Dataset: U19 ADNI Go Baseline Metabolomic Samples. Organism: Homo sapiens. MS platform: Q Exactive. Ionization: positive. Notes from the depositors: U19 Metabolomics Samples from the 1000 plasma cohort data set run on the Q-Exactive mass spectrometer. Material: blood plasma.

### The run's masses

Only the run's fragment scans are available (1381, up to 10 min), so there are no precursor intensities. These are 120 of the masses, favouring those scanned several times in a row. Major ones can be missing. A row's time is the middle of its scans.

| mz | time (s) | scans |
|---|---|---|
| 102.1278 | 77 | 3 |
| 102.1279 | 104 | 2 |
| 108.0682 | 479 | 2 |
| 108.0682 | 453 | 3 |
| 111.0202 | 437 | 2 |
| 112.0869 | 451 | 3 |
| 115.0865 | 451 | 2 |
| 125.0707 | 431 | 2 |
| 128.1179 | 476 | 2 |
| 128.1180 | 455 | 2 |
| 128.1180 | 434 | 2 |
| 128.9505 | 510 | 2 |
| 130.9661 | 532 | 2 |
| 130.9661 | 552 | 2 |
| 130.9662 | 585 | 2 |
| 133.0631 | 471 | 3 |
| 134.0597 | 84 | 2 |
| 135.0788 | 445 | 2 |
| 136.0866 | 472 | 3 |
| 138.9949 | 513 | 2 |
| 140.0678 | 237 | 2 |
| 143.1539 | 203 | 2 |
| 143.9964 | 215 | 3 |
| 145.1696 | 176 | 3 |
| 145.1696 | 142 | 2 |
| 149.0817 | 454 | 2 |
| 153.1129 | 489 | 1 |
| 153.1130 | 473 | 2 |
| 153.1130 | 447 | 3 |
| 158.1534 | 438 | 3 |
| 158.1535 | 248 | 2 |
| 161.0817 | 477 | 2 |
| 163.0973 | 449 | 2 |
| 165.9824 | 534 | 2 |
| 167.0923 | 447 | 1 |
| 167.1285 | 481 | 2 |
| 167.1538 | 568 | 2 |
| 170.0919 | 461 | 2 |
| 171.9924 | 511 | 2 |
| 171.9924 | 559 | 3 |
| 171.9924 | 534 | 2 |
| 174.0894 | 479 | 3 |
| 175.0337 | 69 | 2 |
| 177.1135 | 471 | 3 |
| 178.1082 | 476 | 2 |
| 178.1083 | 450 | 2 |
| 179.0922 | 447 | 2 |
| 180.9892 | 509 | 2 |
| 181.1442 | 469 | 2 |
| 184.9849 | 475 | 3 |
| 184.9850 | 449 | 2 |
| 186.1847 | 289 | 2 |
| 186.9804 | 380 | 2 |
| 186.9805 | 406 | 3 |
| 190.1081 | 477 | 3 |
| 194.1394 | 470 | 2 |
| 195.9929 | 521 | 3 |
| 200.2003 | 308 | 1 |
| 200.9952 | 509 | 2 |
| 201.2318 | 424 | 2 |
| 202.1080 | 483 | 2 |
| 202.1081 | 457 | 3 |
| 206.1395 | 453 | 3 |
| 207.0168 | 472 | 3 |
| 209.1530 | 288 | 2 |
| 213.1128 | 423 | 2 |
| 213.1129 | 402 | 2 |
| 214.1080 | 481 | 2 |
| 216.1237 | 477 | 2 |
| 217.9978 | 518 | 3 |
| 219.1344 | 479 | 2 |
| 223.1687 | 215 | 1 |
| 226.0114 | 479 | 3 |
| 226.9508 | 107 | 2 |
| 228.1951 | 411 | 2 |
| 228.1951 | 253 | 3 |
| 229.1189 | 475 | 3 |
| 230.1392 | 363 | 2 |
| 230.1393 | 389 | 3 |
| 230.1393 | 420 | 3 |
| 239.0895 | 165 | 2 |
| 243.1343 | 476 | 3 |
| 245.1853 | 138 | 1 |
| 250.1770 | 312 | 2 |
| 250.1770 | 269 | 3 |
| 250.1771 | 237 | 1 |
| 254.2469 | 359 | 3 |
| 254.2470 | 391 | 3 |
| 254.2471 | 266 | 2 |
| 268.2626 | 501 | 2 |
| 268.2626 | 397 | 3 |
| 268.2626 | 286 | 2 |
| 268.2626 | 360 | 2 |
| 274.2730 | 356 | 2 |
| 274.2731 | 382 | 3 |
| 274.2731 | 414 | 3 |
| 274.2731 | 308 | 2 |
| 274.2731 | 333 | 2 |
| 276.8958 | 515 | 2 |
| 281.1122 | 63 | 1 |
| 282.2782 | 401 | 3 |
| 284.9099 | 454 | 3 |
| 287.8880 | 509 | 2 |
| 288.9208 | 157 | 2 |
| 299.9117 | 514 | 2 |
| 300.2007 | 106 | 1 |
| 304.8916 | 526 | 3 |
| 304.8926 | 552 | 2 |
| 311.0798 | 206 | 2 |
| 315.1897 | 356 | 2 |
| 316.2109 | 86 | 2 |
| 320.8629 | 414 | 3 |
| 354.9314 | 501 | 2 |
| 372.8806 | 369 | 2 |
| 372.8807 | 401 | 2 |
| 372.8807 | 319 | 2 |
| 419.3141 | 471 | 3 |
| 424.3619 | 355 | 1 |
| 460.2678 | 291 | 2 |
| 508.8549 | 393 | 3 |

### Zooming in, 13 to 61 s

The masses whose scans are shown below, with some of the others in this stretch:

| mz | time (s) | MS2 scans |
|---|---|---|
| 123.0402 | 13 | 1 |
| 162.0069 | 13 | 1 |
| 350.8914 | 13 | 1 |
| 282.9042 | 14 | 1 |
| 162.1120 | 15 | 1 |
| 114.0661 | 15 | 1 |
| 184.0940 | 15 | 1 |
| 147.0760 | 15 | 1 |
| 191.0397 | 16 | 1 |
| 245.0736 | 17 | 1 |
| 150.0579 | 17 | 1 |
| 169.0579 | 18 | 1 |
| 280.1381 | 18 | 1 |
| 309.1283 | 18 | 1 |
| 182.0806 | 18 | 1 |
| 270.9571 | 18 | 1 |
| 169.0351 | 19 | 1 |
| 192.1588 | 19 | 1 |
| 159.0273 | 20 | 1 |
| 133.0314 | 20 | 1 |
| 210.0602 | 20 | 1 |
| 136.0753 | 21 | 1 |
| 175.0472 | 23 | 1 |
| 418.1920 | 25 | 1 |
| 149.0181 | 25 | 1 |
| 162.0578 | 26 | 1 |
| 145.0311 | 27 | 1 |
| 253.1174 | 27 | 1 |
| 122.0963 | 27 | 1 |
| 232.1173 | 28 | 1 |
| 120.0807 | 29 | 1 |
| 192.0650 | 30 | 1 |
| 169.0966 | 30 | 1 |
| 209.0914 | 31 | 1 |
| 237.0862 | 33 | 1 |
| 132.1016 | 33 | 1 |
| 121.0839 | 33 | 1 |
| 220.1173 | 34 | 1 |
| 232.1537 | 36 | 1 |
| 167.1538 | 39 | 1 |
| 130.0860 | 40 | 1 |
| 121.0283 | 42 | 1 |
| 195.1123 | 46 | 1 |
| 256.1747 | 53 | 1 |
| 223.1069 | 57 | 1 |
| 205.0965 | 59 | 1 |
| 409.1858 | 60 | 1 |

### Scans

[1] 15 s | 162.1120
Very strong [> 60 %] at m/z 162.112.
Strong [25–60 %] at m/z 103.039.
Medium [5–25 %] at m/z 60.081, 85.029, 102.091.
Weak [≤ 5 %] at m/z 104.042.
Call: The ion is C7H16NO3+.
Fragment ions:
162.112 = precursor
103.039 = C4H7O3+ (loss of C3H9N)
102.091 = C5H12NO+ (loss of C2H4O2)
85.029 = C4H5O2+
60.081 = C3H10N+

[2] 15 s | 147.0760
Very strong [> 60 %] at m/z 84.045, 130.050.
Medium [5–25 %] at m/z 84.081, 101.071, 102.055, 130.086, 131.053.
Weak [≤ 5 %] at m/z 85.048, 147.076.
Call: Putatively Glutamine (C5H10N2O3, [M+H]+): NC(=O)CCC(N)C(=O)O. Class: Organic acids and derivatives > Carboxylic acids and derivatives.
Fragment ions:
147.076 = precursor
130.050 = C5H8NO3+ (loss of NH3)
102.055 = C4H8NO2+ (loss of CH3NO)
101.071 = C4H9N2O+ (loss of CH2O2)
84.045 = C4H6NO+ (loss of CH5NO2)

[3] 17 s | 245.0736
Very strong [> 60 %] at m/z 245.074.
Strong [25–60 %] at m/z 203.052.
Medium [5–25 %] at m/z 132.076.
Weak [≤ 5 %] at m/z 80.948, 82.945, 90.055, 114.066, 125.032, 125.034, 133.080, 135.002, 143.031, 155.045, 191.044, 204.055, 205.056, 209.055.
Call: C7H14N2NaO6+; most likely C7H14N2O6 as [M+Na]+. No structure assigned. Likely class: Organooxygen compounds. This ion alone may not settle the call.
Fragment ions:
245.074 = precursor
203.052 = C6H12NaO6+ (loss of CH2N2)
155.045 = C6H7N2O3+
143.031 = C4H8NaO4+
125.034 = C5H5N2O2+
125.032 = C3H6N2NaO2+
90.055 = C3H8NO2+

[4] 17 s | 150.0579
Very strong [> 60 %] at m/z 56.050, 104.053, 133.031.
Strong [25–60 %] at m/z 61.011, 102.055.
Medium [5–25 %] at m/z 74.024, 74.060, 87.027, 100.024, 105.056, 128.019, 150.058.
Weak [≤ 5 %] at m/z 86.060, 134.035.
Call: [M+H]+ of Methionine (C5H11NO2S); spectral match. CSCCC(N)C(=O)O. Class: Carboxylic acids and derivatives.
Fragment ions:
150.058 = precursor
133.031 = C5H9O2S+ (loss of NH3)
104.053 = C4H10NS+ (loss of CH2O2)
102.055 = C4H8NO2+ (loss of CH4S)
87.027 = C4H7S+ (loss of CH5NO2)
74.060 = C3H8NO+ (loss of C2H4OS)
74.024 = C2H4NO2+ (loss of C3H8S)
61.011 = C2H5S+ (loss of C3H7NO2)
56.050 = C3H6N+ (loss of C2H6O2S)

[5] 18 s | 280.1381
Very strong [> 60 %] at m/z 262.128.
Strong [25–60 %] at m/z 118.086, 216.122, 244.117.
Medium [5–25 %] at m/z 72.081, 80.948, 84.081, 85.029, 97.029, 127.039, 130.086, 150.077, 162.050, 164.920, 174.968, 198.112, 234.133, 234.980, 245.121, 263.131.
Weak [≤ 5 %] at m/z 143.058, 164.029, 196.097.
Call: C11H22NO7+; most likely C11H21NO7 as [M+H]+. No structure assigned. Likely class: Carboxylic acids and derivatives.
Possible structures for C11H21NO7 [M+H]+ (probability):
N-(1-Deoxy-1-fructosyl)valine, CC(C)C(NCC1(O)OC(CO)C(O)C1O)C(=O)O: 15%
CC(C)C(NCC(=O)C(O)C(O)C(O)CO)C(=O)O: 8%
N-(1-deoxy-fructopyranos-1-yl)-valine betaine, CC(C)C(NCC1(O)OCC(O)C(O)C1O)C(=O)O: 7%
something else: 70%
Fragment ions:
262.128 = C11H20NO6+ (loss of H2O)
244.117 = C11H18NO5+ (loss of 2 H2O)
234.133 = C10H20NO5+ (loss of CH2O2)
216.122 = C10H18NO4+ (loss of CH2O2 + H2O)
198.112 = C10H16NO3+
196.097 = C10H14NO3+
130.086 = C6H12NO2+
127.039 = C6H7O3+
118.086 = C5H12NO2+
97.029 = C5H5O2+
85.029 = C4H5O2+
84.081 = C5H10N+
72.081 = C4H10N+

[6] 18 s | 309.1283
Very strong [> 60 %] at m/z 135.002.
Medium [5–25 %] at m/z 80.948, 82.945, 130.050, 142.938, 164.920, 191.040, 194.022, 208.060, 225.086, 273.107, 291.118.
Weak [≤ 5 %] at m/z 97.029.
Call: C11H21N2O8+; most likely C11H20N2O8 as [M+H]+. No structure assigned.
Possible structures for C11H20N2O8 [M+H]+ (probability):
NC(=O)CCC(NCC(=O)C(O)C(O)C(O)CO)C(=O)O: 23%
something else: 77%
Fragment ions:
291.118 = C11H19N2O7+ (loss of H2O)
273.107 = C11H17N2O6+ (loss of 2 H2O)
225.086 = C10H13N2O4+
208.060 = C10H10NO4+
135.002 = C2H3N2O5+
130.050 = C5H8NO3+
97.029 = C5H5O2+

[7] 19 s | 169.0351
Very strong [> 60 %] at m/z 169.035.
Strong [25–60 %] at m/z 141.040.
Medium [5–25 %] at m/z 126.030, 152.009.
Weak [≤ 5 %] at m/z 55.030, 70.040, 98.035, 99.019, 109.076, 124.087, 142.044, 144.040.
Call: C5H4N4O3, seen as [M+H]+. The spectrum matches Uric acid, O=c1[nH]c(=O)c2[nH]c(=O)[nH]c2[nH]1 (MSI level 2). Compound class: Organoheterocyclic compounds / Imidazopyrimidines.
Fragment ions:
169.035 = precursor
141.040 = C4H5N4O2+ (loss of CO)
126.030 = C4H4N3O2+ (loss of HNCO)
99.019 = C3H3N2O2+ (loss of C2H2N2O)
98.035 = C3H4N3O+ (loss of C2HNO2)

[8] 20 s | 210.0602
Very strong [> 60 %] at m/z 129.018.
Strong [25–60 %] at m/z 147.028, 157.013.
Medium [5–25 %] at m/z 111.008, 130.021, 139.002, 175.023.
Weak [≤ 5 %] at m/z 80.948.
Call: Putatively Citric acid (C6H8O7, [M+NH4]+): O=C(O)CC(O)(CC(=O)O)C(=O)O. Class: Organic acids and derivatives > Carboxylic acids and derivatives.
Fragment ions:
175.023 = C6H7O6+ (loss of H2O + NH3)
157.013 = C6H5O5+ (loss of 2 H2O + NH3)
147.028 = C5H7O5+ (loss of CH5NO2)
129.018 = C5H5O4+
111.008 = C5H3O3+

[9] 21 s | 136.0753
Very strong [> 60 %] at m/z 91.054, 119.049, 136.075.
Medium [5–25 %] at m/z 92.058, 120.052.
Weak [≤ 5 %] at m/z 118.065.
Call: The ion is C8H10NO+. May be an in-source fragment.
Fragment ions:
136.075 = precursor
119.049 = C8H7O+ (loss of NH3)
118.065 = C8H8N+ (loss of H2O)
91.054 = C7H7+ (loss of CH3NO)

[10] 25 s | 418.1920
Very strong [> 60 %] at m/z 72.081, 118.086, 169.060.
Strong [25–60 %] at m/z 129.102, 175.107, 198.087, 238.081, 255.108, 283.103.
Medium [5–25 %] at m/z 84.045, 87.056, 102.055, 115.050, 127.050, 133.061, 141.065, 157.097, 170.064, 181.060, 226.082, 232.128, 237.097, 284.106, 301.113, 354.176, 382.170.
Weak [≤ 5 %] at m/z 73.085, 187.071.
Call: C16H28N5O8+; most likely C16H27N5O8 as [M+H]+. No structure assigned. Likely class: Polypeptides.
Possible structures for C16H27N5O8 [M+H]+ (probability):
CC(C)C(NC(=O)CNC(=O)CNC(=O)CNC(=O)C(N)CCC(=O)O)C(=O)O (in silico): 21%
something else: 79%
Fragment ions:
354.176 = C15H24N5O5+ (loss of CH2O2 + H2O)
301.113 = C11H17N4O6+
283.103 = C11H15N4O5+
238.081 = C10H12N3O4+
232.128 = C9H18N3O4+
226.082 = C9H12N3O4+
198.087 = C8H12N3O3+
187.071 = C7H11N2O4+
181.060 = C8H9N2O3+
175.107 = C7H15N2O3+
169.060 = C7H9N2O3+
157.097 = C7H13N2O2+
141.065 = C6H9N2O2+
133.061 = C4H9N2O3+
129.102 = C6H13N2O+
127.050 = C5H7N2O2+
118.086 = C5H12NO2+
115.050 = C4H7N2O2+
102.055 = C4H8NO2+
87.056 = C3H7N2O+
84.045 = C4H6NO+
72.081 = C4H10N+

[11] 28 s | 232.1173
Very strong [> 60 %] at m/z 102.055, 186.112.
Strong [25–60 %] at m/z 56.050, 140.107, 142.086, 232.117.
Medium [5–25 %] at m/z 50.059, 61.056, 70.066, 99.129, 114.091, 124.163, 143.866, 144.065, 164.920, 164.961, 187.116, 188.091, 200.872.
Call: C10H18NO5+; most likely C10H17NO5 as [M+H]+. No structure assigned. Likely class: Carboxylic acids and derivatives.
Fragment ions:
232.117 = precursor
188.091 = C8H14NO4+ (loss of C2H4O)
186.112 = C9H16NO3+ (loss of CH2O2)
144.065 = C6H10NO3+ (loss of C4H8O2)
142.086 = C7H12NO2+ (loss of C3H6O3)
140.107 = C8H14NO+ (loss of C2H4O4)
114.091 = C6H12NO+
102.055 = C4H8NO2+
70.066 = C4H8N+
56.050 = C3H6N+

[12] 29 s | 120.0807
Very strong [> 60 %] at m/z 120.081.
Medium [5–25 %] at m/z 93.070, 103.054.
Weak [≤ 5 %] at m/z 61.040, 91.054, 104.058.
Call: The ion is C8H10N+.
Fragment ions:
120.081 = precursor
103.054 = C8H7+ (loss of NH3)
93.070 = C7H9+ (loss of HCN)
91.054 = C7H7+ (loss of CH3N)

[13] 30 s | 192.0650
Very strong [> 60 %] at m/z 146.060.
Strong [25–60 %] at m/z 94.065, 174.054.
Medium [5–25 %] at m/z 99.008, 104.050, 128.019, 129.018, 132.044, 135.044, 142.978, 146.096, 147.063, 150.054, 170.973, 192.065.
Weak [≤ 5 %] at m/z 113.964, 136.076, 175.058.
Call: The ion is C10H10NO3+. May be an in-source fragment.
Fragment ions:
192.065 = precursor
174.054 = C10H8NO2+ (loss of H2O)
150.054 = C8H8NO2+ (loss of C2H2O)
146.060 = C9H8NO+ (loss of CH2O2)
136.076 = C8H10NO+ (loss of C2O2)
135.044 = C8H7O2+ (loss of C2H3NO)
132.044 = C8H6NO+ (loss of C2H4O2)
104.050 = C7H6N+ (loss of C3H4O3)
99.008 = C4H3O3+ (loss of C6H7N)
94.065 = C6H8N+ (loss of C4H2O3)

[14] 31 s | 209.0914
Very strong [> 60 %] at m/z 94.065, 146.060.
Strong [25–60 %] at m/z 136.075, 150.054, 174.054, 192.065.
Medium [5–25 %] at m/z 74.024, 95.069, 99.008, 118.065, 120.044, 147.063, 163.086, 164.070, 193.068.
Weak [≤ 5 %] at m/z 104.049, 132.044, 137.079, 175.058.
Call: Putatively Kynurenine (C10H12N2O3, [M+H]+): c1(N)ccccc1C(=O)CC(N)C(=O)O. Class: Organic oxygen compounds / Organooxygen compounds.
Fragment ions:
192.065 = C10H10NO3+ (loss of NH3)
174.054 = C10H8NO2+ (loss of H2O + NH3)
164.070 = C9H10NO2+ (loss of CH3NO)
163.086 = C9H11N2O+ (loss of CH2O2)
150.054 = C8H8NO2+ (loss of C2H5NO)
146.060 = C9H8NO+ (loss of CH5NO2)
136.075 = C8H10NO+ (*CC(=O)c1ccccc1N)
132.044 = C8H6NO+ (loss of C2H7NO2)
120.044 = C7H6NO+ (*C(=O)c1ccccc1N)
118.065 = C8H8N+ (loss of C2H5NO3)
104.049 = C7H6N+
99.008 = C4H3O3+
94.065 = C6H8N+ (*c1ccccc1N)
74.024 = C2H4NO2+

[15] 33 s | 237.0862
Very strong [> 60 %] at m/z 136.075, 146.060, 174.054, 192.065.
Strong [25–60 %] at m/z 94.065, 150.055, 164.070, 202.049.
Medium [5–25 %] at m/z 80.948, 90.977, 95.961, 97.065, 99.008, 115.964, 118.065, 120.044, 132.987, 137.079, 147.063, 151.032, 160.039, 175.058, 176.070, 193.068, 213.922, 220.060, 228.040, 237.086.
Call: Formula C11H12N2O4, ion [M+H]+. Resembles Formylkynurenine (NC(CC(=O)c1ccccc1NC=O)C(=O)O) but not peak for peak; possibly an isomer. (Organic oxygen compounds > Organooxygen compounds).
Fragment ions:
237.086 = precursor
220.060 = C11H10NO4+ (loss of NH3)
202.049 = C11H8NO3+ (loss of H2O + NH3)
192.065 = C10H10NO3+ (loss of CH3NO)
174.054 = C10H8NO2+ (loss of CH5NO2)
164.070 = C9H10NO2+ (loss of C2H3NO2)
150.055 = C8H8NO2+ (loss of C3H5NO2)
146.060 = C9H8NO+ (loss of C2H5NO3)
136.075 = C8H10NO+
120.044 = C7H6NO+
118.065 = C8H8N+
99.008 = C4H3O3+
94.065 = C6H8N+

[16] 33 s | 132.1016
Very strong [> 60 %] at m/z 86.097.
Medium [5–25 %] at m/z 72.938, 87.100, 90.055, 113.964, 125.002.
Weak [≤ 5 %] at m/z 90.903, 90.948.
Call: C6H14NO2+; most likely C6H13NO2 as [M+H]+. No structure assigned. Likely class: Carboxylic acids and derivatives.
Possible structures for C6H13NO2 [M+H]+ (probability):
Leucine, CC(C)CC(N)C(=O)O: 28%
Isoleucine, CCC(C)C(N)C(=O)O: 12%
Norleucine, CCCCC(N)C(=O)O: 5%
something else: 55%
Fragment ions:
90.055 = C3H8NO2+ (loss of C3H6)
86.097 = C5H12N+ (loss of CH2O2)

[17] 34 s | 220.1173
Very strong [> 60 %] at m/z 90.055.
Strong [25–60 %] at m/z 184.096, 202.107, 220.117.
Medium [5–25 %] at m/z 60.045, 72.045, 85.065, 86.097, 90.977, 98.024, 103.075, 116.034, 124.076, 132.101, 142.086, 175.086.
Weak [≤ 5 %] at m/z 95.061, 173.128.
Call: [M+H]+, C9H17NO5, CC(C)(CO)C(O)C(=O)NCCC(=O)O, pantothenic acid [level 2]. Belongs to Organooxygen compounds.
Fragment ions:
220.117 = precursor
202.107 = C9H16NO4+ (loss of H2O)
184.096 = C9H14NO3+ (loss of 2 H2O)
142.086 = C7H12NO2+ (loss of C2H6O3)
124.076 = C7H10NO+
116.034 = C4H6NO3+ (*C(=O)NCCC(=O)O)
103.075 = C5H11O2+ (*C(O)C(C)(C)CO)
98.024 = C4H4NO2+
90.055 = C3H8NO2+
86.097 = C5H12N+
85.065 = C5H9O+
72.045 = C3H6NO+

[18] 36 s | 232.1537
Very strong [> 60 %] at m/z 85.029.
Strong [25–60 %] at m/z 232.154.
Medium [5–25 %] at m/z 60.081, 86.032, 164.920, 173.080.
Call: CAR 4:0, C11H21NO4, [M+H]+ (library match). Compound class: acylcarnitine.
Fragment ions:
232.154 = precursor
173.080 = C8H13O4+ (loss of C3H9N)
85.029 = C4H5O2+
60.081 = C3H10N+

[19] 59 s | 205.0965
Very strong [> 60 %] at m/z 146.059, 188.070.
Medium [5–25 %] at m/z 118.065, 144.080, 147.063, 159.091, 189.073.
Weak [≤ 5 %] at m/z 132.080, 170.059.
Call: Tryptophan, C11H12N2O2, [M+H]+, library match (level 2). SMILES NC(Cc1c[nH]c2ccccc12)C(=O)O The isomer O=C(O)CNCc1c[nH]c2ccccc12 fits about as well. (Indoles and derivatives).
Fragment ions:
188.070 = C11H10NO2+ (loss of NH3)
170.059 = C11H8NO+ (loss of H2O + NH3)
159.091 = C10H11N2+ (loss of CH2O2)
146.059 = C9H8NO+ (loss of C2H5NO)
144.080 = C10H10N+ (loss of CH3NO2)
132.080 = C9H10N+ (loss of C2H3NO2)
118.065 = C8H8N+ (loss of C3H5NO2)

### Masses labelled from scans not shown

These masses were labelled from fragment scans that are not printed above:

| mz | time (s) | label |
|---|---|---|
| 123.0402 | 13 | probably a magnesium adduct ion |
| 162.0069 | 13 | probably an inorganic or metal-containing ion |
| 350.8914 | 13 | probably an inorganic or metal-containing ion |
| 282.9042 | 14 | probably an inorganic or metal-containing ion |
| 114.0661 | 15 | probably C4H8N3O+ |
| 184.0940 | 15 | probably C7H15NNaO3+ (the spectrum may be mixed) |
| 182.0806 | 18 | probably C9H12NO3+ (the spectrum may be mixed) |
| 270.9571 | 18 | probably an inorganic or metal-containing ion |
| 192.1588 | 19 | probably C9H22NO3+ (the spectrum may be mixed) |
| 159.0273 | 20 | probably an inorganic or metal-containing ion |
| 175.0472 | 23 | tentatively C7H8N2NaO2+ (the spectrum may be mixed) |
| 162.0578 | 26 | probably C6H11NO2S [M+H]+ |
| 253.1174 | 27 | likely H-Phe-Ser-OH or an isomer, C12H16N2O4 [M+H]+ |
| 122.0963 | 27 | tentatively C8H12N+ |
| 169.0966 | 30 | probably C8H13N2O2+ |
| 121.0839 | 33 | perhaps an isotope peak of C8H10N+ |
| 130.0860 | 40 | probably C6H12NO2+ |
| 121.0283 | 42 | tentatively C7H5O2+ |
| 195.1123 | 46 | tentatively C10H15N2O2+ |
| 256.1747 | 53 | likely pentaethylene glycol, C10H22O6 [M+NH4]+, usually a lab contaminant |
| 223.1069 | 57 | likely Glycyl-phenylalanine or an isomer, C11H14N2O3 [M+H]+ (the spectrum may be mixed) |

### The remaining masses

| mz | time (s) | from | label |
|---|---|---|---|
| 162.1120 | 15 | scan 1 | C7H16NO3+ |
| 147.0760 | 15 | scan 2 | putatively Glutamine, C5H10N2O3 [M+H]+ |
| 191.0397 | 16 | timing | probably [M+2Na-H]+ of the molecule that gives 147.0760 (putatively Glutamine) |
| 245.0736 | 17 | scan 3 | probably C7H14N2O6 [M+Na]+ |
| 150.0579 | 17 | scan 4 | putatively Methionine, C5H11NO2S [M+H]+ |
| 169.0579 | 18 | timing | probably [M+Na]+ of the molecule that gives 147.0760 (putatively Glutamine) |
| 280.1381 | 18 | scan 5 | probably C11H21NO7 [M+H]+ |
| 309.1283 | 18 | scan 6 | probably C11H20N2O8 [M+H]+ |
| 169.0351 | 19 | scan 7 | putatively Uric acid, C5H4N4O3 [M+H]+ |
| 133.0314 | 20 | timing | probably [M+H-NH3]+ of the molecule that gives 150.0579 (putatively Methionine) |
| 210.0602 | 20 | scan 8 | putatively Citric acid, C6H8O7 [M+NH4]+ |
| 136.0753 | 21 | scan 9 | C8H10NO+ |
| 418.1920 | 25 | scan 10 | probably C16H27N5O8 [M+H]+ |
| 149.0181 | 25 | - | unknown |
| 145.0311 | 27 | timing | probably [M+H-NH3]+ of the molecule that gives 162.0578 (C6H11NO2S) |
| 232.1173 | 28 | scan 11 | probably C10H17NO5 [M+H]+ |
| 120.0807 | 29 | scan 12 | C8H10N+ |
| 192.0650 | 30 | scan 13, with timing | probably [M+H-NH3]+ of the molecule that gives 209.0914 (putatively Kynurenine) |
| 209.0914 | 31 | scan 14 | putatively Kynurenine, C10H12N2O3 [M+H]+ |
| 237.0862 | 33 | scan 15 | tentatively Formylkynurenine or an isomer, C11H12N2O4 [M+H]+ |
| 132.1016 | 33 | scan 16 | probably C6H13NO2 [M+H]+ |
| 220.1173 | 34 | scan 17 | putatively pantothenic acid, C9H17NO5 [M+H]+ |
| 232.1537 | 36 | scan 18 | putatively CAR 4:0, C11H21NO4 [M+H]+ |
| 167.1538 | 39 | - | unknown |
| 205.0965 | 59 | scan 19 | putatively Tryptophan or an isomer, C11H12N2O2 [M+H]+ |
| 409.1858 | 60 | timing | probably [2M+H]+ of the molecule that gives 205.0965 (putatively Tryptophan or an isomer) |

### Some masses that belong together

- At 15 s, 3 masses probably come from one molecule, putatively Glutamine (C5H10N2O3): 147.0760 [M+H]+, 169.0579 [M+Na]+ and 191.0397 [M+2Na-H]+.
- At 17 s, 2 masses probably come from one molecule, putatively Methionine (C5H11NO2S): 150.0579 [M+H]+ and 133.0314 [M+H-NH3]+.
- At 26 s, 2 masses probably come from one molecule, C6H11NO2S: 162.0578 [M+H]+ and 145.0311 [M+H-NH3]+.
- At 31 s, 2 masses probably come from one molecule, putatively Kynurenine (C10H12N2O3): 209.0914 [M+H]+ and 192.0650 [M+H-NH3]+.
- At 59 s, 2 masses probably come from one molecule, putatively Tryptophan or an isomer (C11H12N2O2): 205.0965 [M+H]+ and 409.1858 [2M+H]+.